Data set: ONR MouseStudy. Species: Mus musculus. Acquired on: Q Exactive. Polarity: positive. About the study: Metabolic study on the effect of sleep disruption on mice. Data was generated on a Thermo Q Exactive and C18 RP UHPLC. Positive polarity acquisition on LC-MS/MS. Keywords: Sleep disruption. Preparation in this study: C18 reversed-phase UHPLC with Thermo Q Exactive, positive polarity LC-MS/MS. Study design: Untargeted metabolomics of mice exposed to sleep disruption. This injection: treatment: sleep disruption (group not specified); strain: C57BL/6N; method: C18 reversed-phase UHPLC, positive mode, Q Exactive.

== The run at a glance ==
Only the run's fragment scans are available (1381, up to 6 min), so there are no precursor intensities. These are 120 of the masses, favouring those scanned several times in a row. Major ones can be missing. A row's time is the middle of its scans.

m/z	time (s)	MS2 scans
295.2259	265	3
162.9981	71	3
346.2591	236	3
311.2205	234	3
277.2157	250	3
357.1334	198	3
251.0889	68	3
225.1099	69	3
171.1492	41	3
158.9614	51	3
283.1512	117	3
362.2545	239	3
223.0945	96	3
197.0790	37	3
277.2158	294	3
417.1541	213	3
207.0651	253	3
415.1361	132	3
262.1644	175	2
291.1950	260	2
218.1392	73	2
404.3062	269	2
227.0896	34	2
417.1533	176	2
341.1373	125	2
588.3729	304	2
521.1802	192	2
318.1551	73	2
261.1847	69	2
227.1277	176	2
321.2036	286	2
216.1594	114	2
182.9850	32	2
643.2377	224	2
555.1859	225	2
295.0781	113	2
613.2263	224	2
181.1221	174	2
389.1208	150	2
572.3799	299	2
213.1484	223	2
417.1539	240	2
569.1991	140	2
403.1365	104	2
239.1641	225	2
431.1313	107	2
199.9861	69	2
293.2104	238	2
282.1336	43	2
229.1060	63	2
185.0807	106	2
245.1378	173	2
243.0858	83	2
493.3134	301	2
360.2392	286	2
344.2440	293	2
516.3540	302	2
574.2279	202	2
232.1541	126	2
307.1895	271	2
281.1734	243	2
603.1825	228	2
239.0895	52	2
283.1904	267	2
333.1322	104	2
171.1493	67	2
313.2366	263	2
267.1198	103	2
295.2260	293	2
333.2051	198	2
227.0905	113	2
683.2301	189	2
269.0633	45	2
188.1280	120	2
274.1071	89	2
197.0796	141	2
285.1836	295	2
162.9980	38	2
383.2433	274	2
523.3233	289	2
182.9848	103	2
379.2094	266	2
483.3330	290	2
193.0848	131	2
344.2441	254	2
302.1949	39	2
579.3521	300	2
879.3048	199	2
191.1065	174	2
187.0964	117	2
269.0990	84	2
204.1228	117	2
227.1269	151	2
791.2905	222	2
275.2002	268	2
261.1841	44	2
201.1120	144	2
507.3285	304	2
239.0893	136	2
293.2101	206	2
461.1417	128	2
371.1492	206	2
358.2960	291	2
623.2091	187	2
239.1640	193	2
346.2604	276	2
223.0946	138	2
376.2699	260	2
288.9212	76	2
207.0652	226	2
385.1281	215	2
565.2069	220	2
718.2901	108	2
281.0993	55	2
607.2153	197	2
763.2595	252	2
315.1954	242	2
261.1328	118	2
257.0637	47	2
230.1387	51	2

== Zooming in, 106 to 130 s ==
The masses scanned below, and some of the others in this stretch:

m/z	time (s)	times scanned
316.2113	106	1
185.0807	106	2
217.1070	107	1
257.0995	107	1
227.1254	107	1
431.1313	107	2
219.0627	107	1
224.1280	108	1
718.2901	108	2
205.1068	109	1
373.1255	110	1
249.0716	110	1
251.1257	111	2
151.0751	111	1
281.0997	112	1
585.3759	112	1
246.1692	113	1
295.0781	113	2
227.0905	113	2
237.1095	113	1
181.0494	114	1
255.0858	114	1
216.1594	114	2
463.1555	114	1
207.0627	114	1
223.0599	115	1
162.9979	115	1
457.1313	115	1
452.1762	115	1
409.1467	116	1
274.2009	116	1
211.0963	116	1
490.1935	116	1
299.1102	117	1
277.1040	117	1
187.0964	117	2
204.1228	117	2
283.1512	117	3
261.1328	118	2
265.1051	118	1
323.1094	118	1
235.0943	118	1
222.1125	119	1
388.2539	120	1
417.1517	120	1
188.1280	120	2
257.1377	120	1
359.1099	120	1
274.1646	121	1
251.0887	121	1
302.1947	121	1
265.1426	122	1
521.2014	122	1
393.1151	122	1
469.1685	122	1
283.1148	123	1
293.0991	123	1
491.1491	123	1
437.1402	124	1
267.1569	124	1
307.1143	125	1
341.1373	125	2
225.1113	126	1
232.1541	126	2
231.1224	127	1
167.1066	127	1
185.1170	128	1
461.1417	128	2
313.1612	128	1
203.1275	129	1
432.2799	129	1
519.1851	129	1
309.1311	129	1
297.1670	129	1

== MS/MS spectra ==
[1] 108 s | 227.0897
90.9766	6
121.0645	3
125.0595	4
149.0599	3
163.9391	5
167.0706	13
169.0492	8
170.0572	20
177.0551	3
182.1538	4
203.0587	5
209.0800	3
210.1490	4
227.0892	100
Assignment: Tentative formulas, best first: C11H15O5+ 0.60. The first would be C11H14O5 as [M+H]+. Under C11H15O5+: fragments: 209.0800 C11H13O4+, 177.0551 C10H9O3+, 169.0492 C8H9O4+, 167.0706 C9H11O3+, 149.0599 C9H9O2+, 125.0595 C7H9O2+, 121.0645 C8H9O+. Losses from the precursor: H2O to 209.0800.

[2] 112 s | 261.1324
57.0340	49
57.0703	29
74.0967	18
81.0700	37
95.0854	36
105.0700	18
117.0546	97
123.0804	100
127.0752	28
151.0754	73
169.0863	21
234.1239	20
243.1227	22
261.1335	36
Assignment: Tentative composition C12H21O6+. This scan alone may not settle the call.
Fragment ions: 57.0340 = C3H5O+; 57.0703 = C4H9+; 81.0700 = C6H9+; 95.0854 = C7H11+; 105.0700 = C8H9+; 117.0546 = C5H9O3+; 123.0804 = C8H11O+; 127.0752 = C7H11O2+; 151.0754 = C9H11O2+; 169.0863 = C9H13O3+ loss of C3H8O3; 243.1227 = C12H19O5+ loss of H2O; 261.1335 = C12H21O6+ precursor

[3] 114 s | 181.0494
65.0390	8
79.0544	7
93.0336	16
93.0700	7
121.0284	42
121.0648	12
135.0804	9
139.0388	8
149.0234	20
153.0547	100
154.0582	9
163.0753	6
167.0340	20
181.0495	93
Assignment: C9H9O4+; most likely C9H8O4 as [M+H]+. No structure assigned.
Fragment ions: 65.0390 = C5H5+; 79.0544 = C6H7+; 93.0336 = C6H5O+ loss of C3H4O3; 93.0700 = C7H9+ loss of C2O4; 121.0284 = C7H5O2+ loss of C2H4O2; 139.0388 = C7H7O3+ loss of C2H2O; 149.0234 = C8H5O3+ loss of CH4O; 153.0547 = C8H9O3+ loss of CO; 167.0340 = C8H7O4+ loss of CH2; 181.0495 = C9H9O4+ precursor

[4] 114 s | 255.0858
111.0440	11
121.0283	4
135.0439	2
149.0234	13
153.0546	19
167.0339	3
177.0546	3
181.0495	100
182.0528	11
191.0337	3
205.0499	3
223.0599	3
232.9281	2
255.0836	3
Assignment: Level 3: related to the [M+H]+ ion of Vanillylmandelic acid, COc1cc(C(O)C(=O)O)ccc1O, with +C3H4O (+56.0262 Da). Formula C12H14O6, [M+H]+. The scaffold is a hypothesis.
Fragment ions: 111.0440 = C6H7O2+; 149.0234 = C8H5O3+; 153.0546 = C8H9O3+; 181.0495 = C9H9O4+ loss of C3H6O2; 205.0499 = C11H9O4+; 255.0836 = C12H15O6+ precursor

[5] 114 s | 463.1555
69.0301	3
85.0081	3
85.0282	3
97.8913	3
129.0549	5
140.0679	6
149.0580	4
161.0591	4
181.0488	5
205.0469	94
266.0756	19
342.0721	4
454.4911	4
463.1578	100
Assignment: C21H28NaO10+; most likely C21H28O10 as [M+Na]+. No structure assigned.
Fragment ions: 129.0549 = C6H9O3+; 149.0580 = C7H10NaO2+; 161.0591 = C10H9O2+; 181.0488 = C9H9O4+; 205.0469 = C9H10NaO4+; 266.0756 = C11H15NaO6+•; 463.1578 = C21H28NaO10+ precursor
Candidates for C21H28O10 [M+Na]+, with the chance of each: COc1cc(C(O)C(CO)Oc2c(OC)cc(C(O)C(O)CO)cc2OC)ccc1O: 0.20; other: 0.80

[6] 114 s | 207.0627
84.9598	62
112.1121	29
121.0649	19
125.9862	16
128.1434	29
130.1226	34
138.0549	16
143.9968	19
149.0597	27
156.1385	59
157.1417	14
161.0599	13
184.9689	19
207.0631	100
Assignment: Composition C9H12NaO4+; not identified further. This scan alone may not settle the call. Some main peaks are unassigned, so the spectrum may be mixed.

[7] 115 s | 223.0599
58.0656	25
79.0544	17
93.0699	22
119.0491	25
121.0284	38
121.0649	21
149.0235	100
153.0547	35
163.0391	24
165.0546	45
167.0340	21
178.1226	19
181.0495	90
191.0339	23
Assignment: Composition C11H11O5+; not identified further.
Fragment ions: 79.0544 = C6H7+; 93.0699 = C7H9+; 119.0491 = C8H7O+; 121.0284 = C7H5O2+; 121.0649 = C8H9O+; 149.0235 = C8H5O3+ loss of C3H6O2; 153.0547 = C8H9O3+ loss of C3H2O2; 163.0391 = C9H7O3+ loss of C2H4O2; 165.0546 = C9H9O3+ loss of C2H2O2; 167.0340 = C8H7O4+ loss of C3H4O; 181.0495 = C9H9O4+ loss of C2H2O; 191.0339 = C10H7O4+ loss of CH4O

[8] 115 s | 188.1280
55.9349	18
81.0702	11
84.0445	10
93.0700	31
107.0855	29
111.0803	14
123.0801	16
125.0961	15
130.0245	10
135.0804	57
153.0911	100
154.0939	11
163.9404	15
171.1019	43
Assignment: C9H18NO3+; most likely C9H14O3 as [M+NH4]+. No structure assigned.
Fragment ions: 81.0702 = C6H9+; 93.0700 = C7H9+; 107.0855 = C8H11+; 111.0803 = C7H11O+ loss of C2H7NO2; 123.0801 = C8H11O+; 125.0961 = C8H13O+ loss of CH5NO2; 135.0804 = C9H11O+ loss of 2 H2O + NH3; 153.0911 = C9H13O2+ loss of H2O + NH3; 171.1019 = C9H15O3+ loss of NH3

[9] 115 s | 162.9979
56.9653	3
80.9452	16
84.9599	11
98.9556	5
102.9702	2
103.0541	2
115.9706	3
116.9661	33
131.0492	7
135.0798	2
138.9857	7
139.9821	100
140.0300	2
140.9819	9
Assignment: Likely inorganic or metal-containing ion.

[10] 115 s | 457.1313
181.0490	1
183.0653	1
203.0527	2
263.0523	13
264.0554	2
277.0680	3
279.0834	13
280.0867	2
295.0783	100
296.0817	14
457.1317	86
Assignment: C18H26NaO12+; most likely C18H26O12 as [M+Na]+. No structure assigned. Likely class: Prenol lipids.
Fragment ions: 263.0523 = C11H12NaO6+; 279.0834 = C12H16NaO6+; 295.0783 = C12H16NaO7+; 457.1317 = C18H26NaO12+ precursor
Candidates for C18H26O12 [M+Na]+, with the chance of each: COC(=O)CC1C(C(=O)OC)=COC(OC2OC(CO)C(O)C(O)C2O)C1=CCO: 0.40; other: 0.60

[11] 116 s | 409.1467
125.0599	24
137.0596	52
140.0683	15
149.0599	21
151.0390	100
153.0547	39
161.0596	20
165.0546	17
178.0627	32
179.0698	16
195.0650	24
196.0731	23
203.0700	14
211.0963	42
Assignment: Tentative formulas, best first: C24H25O4S+ 0.25; C20H25O9+ 0.22; C18H26NaO9+ 0.11.

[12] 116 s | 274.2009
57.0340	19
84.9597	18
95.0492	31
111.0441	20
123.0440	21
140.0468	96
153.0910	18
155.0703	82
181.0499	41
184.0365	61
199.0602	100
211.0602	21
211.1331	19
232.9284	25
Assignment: Composition C14H28NO4+; not identified further. This scan alone may not settle the call. Some main peaks are unassigned, so the spectrum may be mixed.

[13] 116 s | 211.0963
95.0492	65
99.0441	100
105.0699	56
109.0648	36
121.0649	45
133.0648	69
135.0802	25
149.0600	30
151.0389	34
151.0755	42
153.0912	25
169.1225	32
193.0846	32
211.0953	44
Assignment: Composition C11H15O4+; not identified further.
Fragment ions: 95.0492 = C6H7O+; 99.0441 = C5H7O2+; 105.0699 = C8H9+; 109.0648 = C7H9O+; 121.0649 = C8H9O+ loss of C3H6O3; 133.0648 = C9H9O+ loss of C2H6O3; 135.0802 = C9H11O+ loss of C2H4O3; 149.0600 = C9H9O2+ loss of C2H6O2; 151.0389 = C8H7O3+ loss of C3H8O; 151.0755 = C9H11O2+ loss of C2H4O2; 153.0912 = C9H13O2+ loss of C2H2O2; 193.0846 = C11H13O3+ loss of H2O; 211.0953 = C11H15O4+ precursor

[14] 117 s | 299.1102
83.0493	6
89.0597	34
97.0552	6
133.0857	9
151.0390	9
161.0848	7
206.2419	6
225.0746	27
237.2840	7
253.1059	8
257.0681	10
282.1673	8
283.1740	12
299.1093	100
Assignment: Tentative composition C12H20NaO7+. This spectrum alone may not be enough to confirm it.
Fragment ions: 83.0493 = C5H7O+; 89.0597 = C4H9O2+; 133.0857 = C6H13O3+; 151.0390 = C8H7O3+; 253.1059 = C11H18NaO5+ loss of CH2O2; 299.1093 = C12H20NaO7+ precursor
Candidates for C12H20O7 [M+Na]+, with the chance of each: Triethyl citrate, CCOC(=O)CC(O)(CC(=O)OCC)C(=O)OCC: 0.44; other: 0.56

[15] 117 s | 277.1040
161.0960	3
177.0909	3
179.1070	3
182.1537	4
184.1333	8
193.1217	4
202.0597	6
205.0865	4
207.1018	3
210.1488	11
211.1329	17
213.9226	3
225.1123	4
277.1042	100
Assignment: No confident match or formula.

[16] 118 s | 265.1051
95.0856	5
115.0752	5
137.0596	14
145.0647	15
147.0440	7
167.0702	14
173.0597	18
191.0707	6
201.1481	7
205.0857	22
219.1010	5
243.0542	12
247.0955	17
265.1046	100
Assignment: Tentative formulas, best first: C14H17O5+ 0.81. Under C14H17O5+: assigned ions: 247.0955 C14H15O4+, 219.1010 C13H15O3+, 205.0857 C12H13O3+, 191.0707 C11H11O3+, 173.0597 C11H9O2+, 167.0702 C9H11O3+, 147.0440 C9H7O2+, 145.0647 C10H9O+, 137.0596 C8H9O2+, 115.0752 C6H11O2+, 95.0856 C7H11+. Losses from the precursor: H2O to 247.0955, CH2O2 to 219.1010.

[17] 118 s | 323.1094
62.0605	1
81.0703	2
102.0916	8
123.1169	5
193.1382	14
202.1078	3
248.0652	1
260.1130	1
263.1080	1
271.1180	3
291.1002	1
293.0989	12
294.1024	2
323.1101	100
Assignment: Composition C14H20NaO7+; not identified further. This ion alone may not settle the call.

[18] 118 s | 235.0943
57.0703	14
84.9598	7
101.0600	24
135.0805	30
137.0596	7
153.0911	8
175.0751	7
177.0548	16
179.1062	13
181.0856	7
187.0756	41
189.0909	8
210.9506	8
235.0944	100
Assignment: Tentative composition C11H16NaO4+. This spectrum alone may not be enough to confirm it.
Fragment ions: 57.0703 = C4H9+; 101.0600 = C5H9O2+; 135.0805 = C9H11O+; 137.0596 = C8H9O2+ loss of C3H7NaO2; 153.0911 = C9H13O2+ loss of C2H3NaO2; 175.0751 = C11H11O2+; 181.0856 = C10H13O3+ loss of CH3NaO; 235.0944 = C11H16NaO4+ precursor

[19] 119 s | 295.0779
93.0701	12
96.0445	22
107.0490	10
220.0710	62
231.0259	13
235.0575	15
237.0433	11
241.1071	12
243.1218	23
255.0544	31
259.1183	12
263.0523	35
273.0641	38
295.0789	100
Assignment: C12H16NaO7+; most likely C12H16O7 as [M+Na]+. No structure assigned. This scan alone may not settle the call.
Fragment ions: 93.0701 = C7H9+; 107.0490 = C7H7O+; 220.0710 = C10H13NaO4+•; 235.0575 = C10H12NaO5+ loss of C2H4O2; 263.0523 = C11H12NaO6+ loss of CH4O; 295.0789 = C12H16NaO7+ precursor

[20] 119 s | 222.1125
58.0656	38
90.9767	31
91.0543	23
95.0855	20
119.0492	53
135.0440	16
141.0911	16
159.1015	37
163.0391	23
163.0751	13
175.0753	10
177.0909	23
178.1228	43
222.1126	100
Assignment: C12H16NO3+; most likely C12H15NO3 as [M+H]+. No structure assigned.
Fragment ions: 58.0656 = C3H8N+; 91.0543 = C7H7+; 95.0855 = C7H11+; 119.0492 = C8H7O+; 135.0440 = C8H7O2+ loss of C4H9NO; 141.0911 = C8H13O2+ loss of C4H3NO; 163.0391 = C9H7O3+ loss of C3H9N; 163.0751 = C10H11O2+ loss of C2H5NO; 175.0753 = C11H11O2+ loss of CH5NO; 177.0909 = C11H13O2+ loss of CH3NO; 178.1228 = C11H16NO+ loss of CO2; 222.1126 = C12H16NO3+ precursor

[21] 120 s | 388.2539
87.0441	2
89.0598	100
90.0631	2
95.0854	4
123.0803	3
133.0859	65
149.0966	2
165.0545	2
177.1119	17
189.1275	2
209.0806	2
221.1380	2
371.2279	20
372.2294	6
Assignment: [M+NH4]+ of C16H34O9, probably Octaethylene glycol, OCCOCCOCCOCCOCCOCCOCCOCCO. Likely class: Organooxygen compounds.
Fragment ions: 89.0598 = C4H9O2+ (*CCOCCO); 95.0854 = C7H11+; 133.0859 = C6H13O3+ (*CCOCCOCCO); 177.1119 = C8H17O4+ (*CCOCCOCCOCCO); 371.2279 = C16H35O9+ loss of NH3
Candidates for C16H34O9 [M+NH4]+, with the chance of each: Octaethylene glycol, OCCOCCOCCOCCOCCOCCOCCOCCO: 0.89; other: 0.11

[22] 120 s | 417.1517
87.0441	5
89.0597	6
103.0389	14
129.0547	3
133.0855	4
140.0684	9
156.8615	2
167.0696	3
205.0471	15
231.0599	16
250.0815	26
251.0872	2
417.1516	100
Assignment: Fragments with one fitting formula: 103.0389 C4H7O3+, 89.0597 C4H9O2+, 87.0441 C4H7O2+.

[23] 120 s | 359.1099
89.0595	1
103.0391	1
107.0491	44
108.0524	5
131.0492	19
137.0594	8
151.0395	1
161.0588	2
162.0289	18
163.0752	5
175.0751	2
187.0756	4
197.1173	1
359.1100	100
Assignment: Not annotated.

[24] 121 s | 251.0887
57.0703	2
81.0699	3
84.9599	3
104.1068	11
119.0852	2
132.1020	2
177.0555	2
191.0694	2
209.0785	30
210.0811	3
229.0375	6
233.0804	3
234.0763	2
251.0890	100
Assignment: Tentative composition C11H16NaO5+.
Fragment ions: 57.0703 = C4H9+; 81.0699 = C6H9+; 119.0852 = C9H11+; 177.0555 = C10H9O3+; 191.0694 = C11H11O3+; 209.0785 = C9H14NaO4+ loss of C2H2O; 251.0890 = C11H16NaO5+ precursor

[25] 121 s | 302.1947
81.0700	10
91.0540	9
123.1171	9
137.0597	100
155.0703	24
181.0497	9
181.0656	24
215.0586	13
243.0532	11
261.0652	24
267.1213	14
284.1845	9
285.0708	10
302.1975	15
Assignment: Tentative composition C15H28NO5+. This scan alone may not settle the call.
Fragment ions: 81.0700 = C6H9+; 91.0540 = C7H7+; 123.1171 = C9H15+; 137.0597 = C8H9O2+; 155.0703 = C8H11O3+; 284.1845 = C15H26NO4+ loss of H2O; 302.1975 = C15H28NO5+ precursor

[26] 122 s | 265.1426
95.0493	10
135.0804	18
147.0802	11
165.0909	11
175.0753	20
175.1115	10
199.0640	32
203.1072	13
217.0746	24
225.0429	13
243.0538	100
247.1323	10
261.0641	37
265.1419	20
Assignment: Composition C15H21O4+; not identified further. This scan alone may not settle the call. Some main peaks are unassigned, so the spectrum may be mixed.

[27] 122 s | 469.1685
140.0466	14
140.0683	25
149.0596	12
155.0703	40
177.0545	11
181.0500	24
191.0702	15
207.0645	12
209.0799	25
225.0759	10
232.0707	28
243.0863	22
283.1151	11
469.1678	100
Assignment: [M+Na]+ of C20H30O11; a weak lead is COc1cc(C=CCO)cc(OC)c1OC(CO)COC1OC(CO)C(O)C(O)C1O or something close to it.
Fragment ions: 140.0466 = C7H8O3+•; 149.0596 = C9H9O2+; 155.0703 = C8H11O3+; 177.0545 = C10H9O3+; 181.0500 = C9H9O4+; 191.0702 = C11H11O3+; 207.0645 = C11H11O4+; 225.0759 = C11H13O5+; 232.0707 = C11H13NaO4+•; 243.0863 = C11H15O6+; 283.1151 = C12H20NaO6+; 469.1678 = C20H30NaO11+ precursor
Candidates for C20H30O11 [M+Na]+, with the chance of each: COc1cc(C=CCO)cc(OC)c1OC(CO)COC1OC(CO)C(O)C(O)C1O: 0.41; other: 0.59

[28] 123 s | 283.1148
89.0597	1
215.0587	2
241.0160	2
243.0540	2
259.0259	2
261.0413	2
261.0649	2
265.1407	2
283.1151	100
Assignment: Tentative composition C12H20NaO6+. This scan alone may not settle the call.

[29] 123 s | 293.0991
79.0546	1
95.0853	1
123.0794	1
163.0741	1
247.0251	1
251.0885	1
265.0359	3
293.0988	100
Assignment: Tentative composition C13H18NaO6+.
Fragment ions: 79.0546 = C6H7+; 95.0853 = C7H11+; 123.0794 = C8H11O+; 163.0741 = C8H12NaO2+; 251.0885 = C11H16NaO5+ loss of C2H2O; 293.0988 = C13H18NaO6+ precursor

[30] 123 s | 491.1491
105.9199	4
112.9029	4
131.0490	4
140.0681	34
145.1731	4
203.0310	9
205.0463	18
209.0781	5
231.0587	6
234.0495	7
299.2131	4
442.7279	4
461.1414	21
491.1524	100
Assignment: Comes out with scan 27, and the two masses fit one molecule, C20H30O11, as [M+Na]+ there and [M+2Na-H]+ here. Without that clue: C22H28NaO11+; most likely C22H28O11 as [M+Na]+. No structure assigned. This scan alone may not settle the call.
Fragment ions: 131.0490 = C9H7O+; 203.0310 = C9H8NaO4+; 205.0463 = C9H10NaO4+; 209.0781 = C9H14NaO4+; 234.0495 = C10H11NaO5+•; 461.1414 = C21H26NaO10+ loss of CH2O; 491.1524 = C22H28NaO11+ precursor
Candidates for C22H28O11 [M+Na]+, with the chance of each: COc1cc(C(=O)C(CO)Oc2c(OC)cc(C(O)C(O)CO)cc2OC)cc(OC)c1O (in silico): 0.12; other: 0.88

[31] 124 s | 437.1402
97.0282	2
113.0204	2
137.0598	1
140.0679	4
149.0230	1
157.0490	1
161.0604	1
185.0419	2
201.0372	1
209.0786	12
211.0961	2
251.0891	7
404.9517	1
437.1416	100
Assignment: Tentative composition C21H25O10+. This scan alone may not settle the call.

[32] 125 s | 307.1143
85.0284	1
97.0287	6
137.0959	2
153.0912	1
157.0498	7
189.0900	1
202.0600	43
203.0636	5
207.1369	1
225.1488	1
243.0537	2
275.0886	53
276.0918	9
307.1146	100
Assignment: C14H20NaO6+; most likely C14H20O6 as [M+Na]+. No structure assigned.
Fragment ions: 97.0287 = C5H5O2+; 157.0498 = C7H9O4+; 202.0600 = C10H11NaO3+•; 275.0886 = C13H16NaO5+ loss of CH4O; 307.1146 = C14H20NaO6+ precursor

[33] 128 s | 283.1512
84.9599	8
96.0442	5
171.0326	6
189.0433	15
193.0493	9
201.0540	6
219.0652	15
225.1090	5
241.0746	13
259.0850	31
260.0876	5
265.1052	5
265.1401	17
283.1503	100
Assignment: Tentative composition C13H24NaO5+. This scan alone may not settle the call.

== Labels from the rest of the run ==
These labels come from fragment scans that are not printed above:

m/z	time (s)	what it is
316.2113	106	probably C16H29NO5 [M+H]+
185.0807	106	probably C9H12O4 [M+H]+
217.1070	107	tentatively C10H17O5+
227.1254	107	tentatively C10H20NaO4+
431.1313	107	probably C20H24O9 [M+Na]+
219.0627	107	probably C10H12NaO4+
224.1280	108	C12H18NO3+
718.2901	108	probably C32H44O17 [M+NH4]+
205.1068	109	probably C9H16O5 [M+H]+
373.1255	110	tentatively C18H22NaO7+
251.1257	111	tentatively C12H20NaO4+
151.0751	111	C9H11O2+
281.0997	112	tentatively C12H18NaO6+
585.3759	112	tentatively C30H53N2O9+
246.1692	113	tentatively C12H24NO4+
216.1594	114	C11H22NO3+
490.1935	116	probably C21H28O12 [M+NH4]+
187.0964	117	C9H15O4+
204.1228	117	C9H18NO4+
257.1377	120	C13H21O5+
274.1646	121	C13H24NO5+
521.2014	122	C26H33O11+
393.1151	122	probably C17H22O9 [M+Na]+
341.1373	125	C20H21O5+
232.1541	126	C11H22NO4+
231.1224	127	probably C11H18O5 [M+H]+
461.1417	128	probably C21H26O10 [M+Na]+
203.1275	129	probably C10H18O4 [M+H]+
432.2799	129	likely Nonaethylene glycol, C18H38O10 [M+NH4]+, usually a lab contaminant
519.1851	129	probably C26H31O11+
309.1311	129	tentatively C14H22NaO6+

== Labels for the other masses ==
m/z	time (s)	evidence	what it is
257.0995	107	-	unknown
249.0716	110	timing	probably [M+2Na-H]+ of the molecule that gives 205.1068 (C9H16O5)
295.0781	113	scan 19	probably C12H16O7 [M+Na]+
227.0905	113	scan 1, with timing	probably [M+Na]+ of the molecule that gives 205.1068 (C9H16O5)
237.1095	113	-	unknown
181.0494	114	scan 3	probably C9H8O4 [M+H]+
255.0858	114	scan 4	probably C12H14O6 [M+H]+
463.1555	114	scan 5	probably C21H28O10 [M+Na]+
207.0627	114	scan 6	probably C9H12NaO4+ (the spectrum may be mixed)
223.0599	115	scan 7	C11H11O5+
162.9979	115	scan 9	probably an inorganic or metal-containing ion
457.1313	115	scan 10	probably C18H26O12 [M+Na]+
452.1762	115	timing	probably [M+NH4]+ of the molecule that gives 457.1313 (C18H26O12)
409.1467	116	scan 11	unknown
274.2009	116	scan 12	probably C14H28NO4+ (the spectrum may be mixed)
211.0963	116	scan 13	C11H15O4+
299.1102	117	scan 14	tentatively C12H20NaO7+
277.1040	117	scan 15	unknown
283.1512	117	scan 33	tentatively C13H24NaO5+
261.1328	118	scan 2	tentatively C12H21O6+
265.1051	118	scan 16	unknown
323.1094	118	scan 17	probably C14H20NaO7+
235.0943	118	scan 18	tentatively C11H16NaO4+
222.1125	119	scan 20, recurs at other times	probably C12H15NO3 [M+H]+ (perhaps background, or a peak's tail)
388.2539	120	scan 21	likely Octaethylene glycol, C16H34O9 [M+NH4]+, usually a lab contaminant
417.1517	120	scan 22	unknown
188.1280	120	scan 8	probably C9H14O3 [M+NH4]+
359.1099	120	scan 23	unknown
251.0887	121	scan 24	tentatively C11H16NaO5+
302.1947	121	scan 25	tentatively C15H28NO5+
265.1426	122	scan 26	probably C15H21O4+ (the spectrum may be mixed)
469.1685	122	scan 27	tentatively COc1cc(C=CCO)cc(OC)c1OC(CO)COC1OC(CO)C(O)C(O)C1O or an isomer, C20H30O11 [M+Na]+
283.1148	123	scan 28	tentatively C12H20NaO6+
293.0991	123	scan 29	tentatively C13H18NaO6+
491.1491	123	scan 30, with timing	probably C22H28O11 [M+Na]+, though it may just be [M+2Na-H]+ of the molecule that gives 469.1685 (C20H30O11)
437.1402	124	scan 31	tentatively C21H25O10+
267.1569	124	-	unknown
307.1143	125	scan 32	probably C14H20O6 [M+Na]+
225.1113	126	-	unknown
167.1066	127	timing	probably [M+H-2H2O]+ of the molecule that gives 203.1275 (C10H18O4)
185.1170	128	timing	probably [M+H-H2O]+ of the molecule that gives 203.1275 (C10H18O4)
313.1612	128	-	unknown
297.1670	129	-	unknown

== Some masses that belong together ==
- At 109 s, 3 masses probably come from one molecule, C9H16O5: 205.1068 [M+H]+, 227.0905 [M+Na]+ and 249.0716 [M+2Na-H]+.
- At 115 s, 2 masses probably come from one molecule, C18H26O12: 457.1313 [M+Na]+ and 452.1762 [M+NH4]+.
- At 129 s, 3 masses probably come from one molecule, C10H18O4: 203.1275 [M+H]+, 185.1170 [M+H-H2O]+ and 167.1066 [M+H-2H2O]+.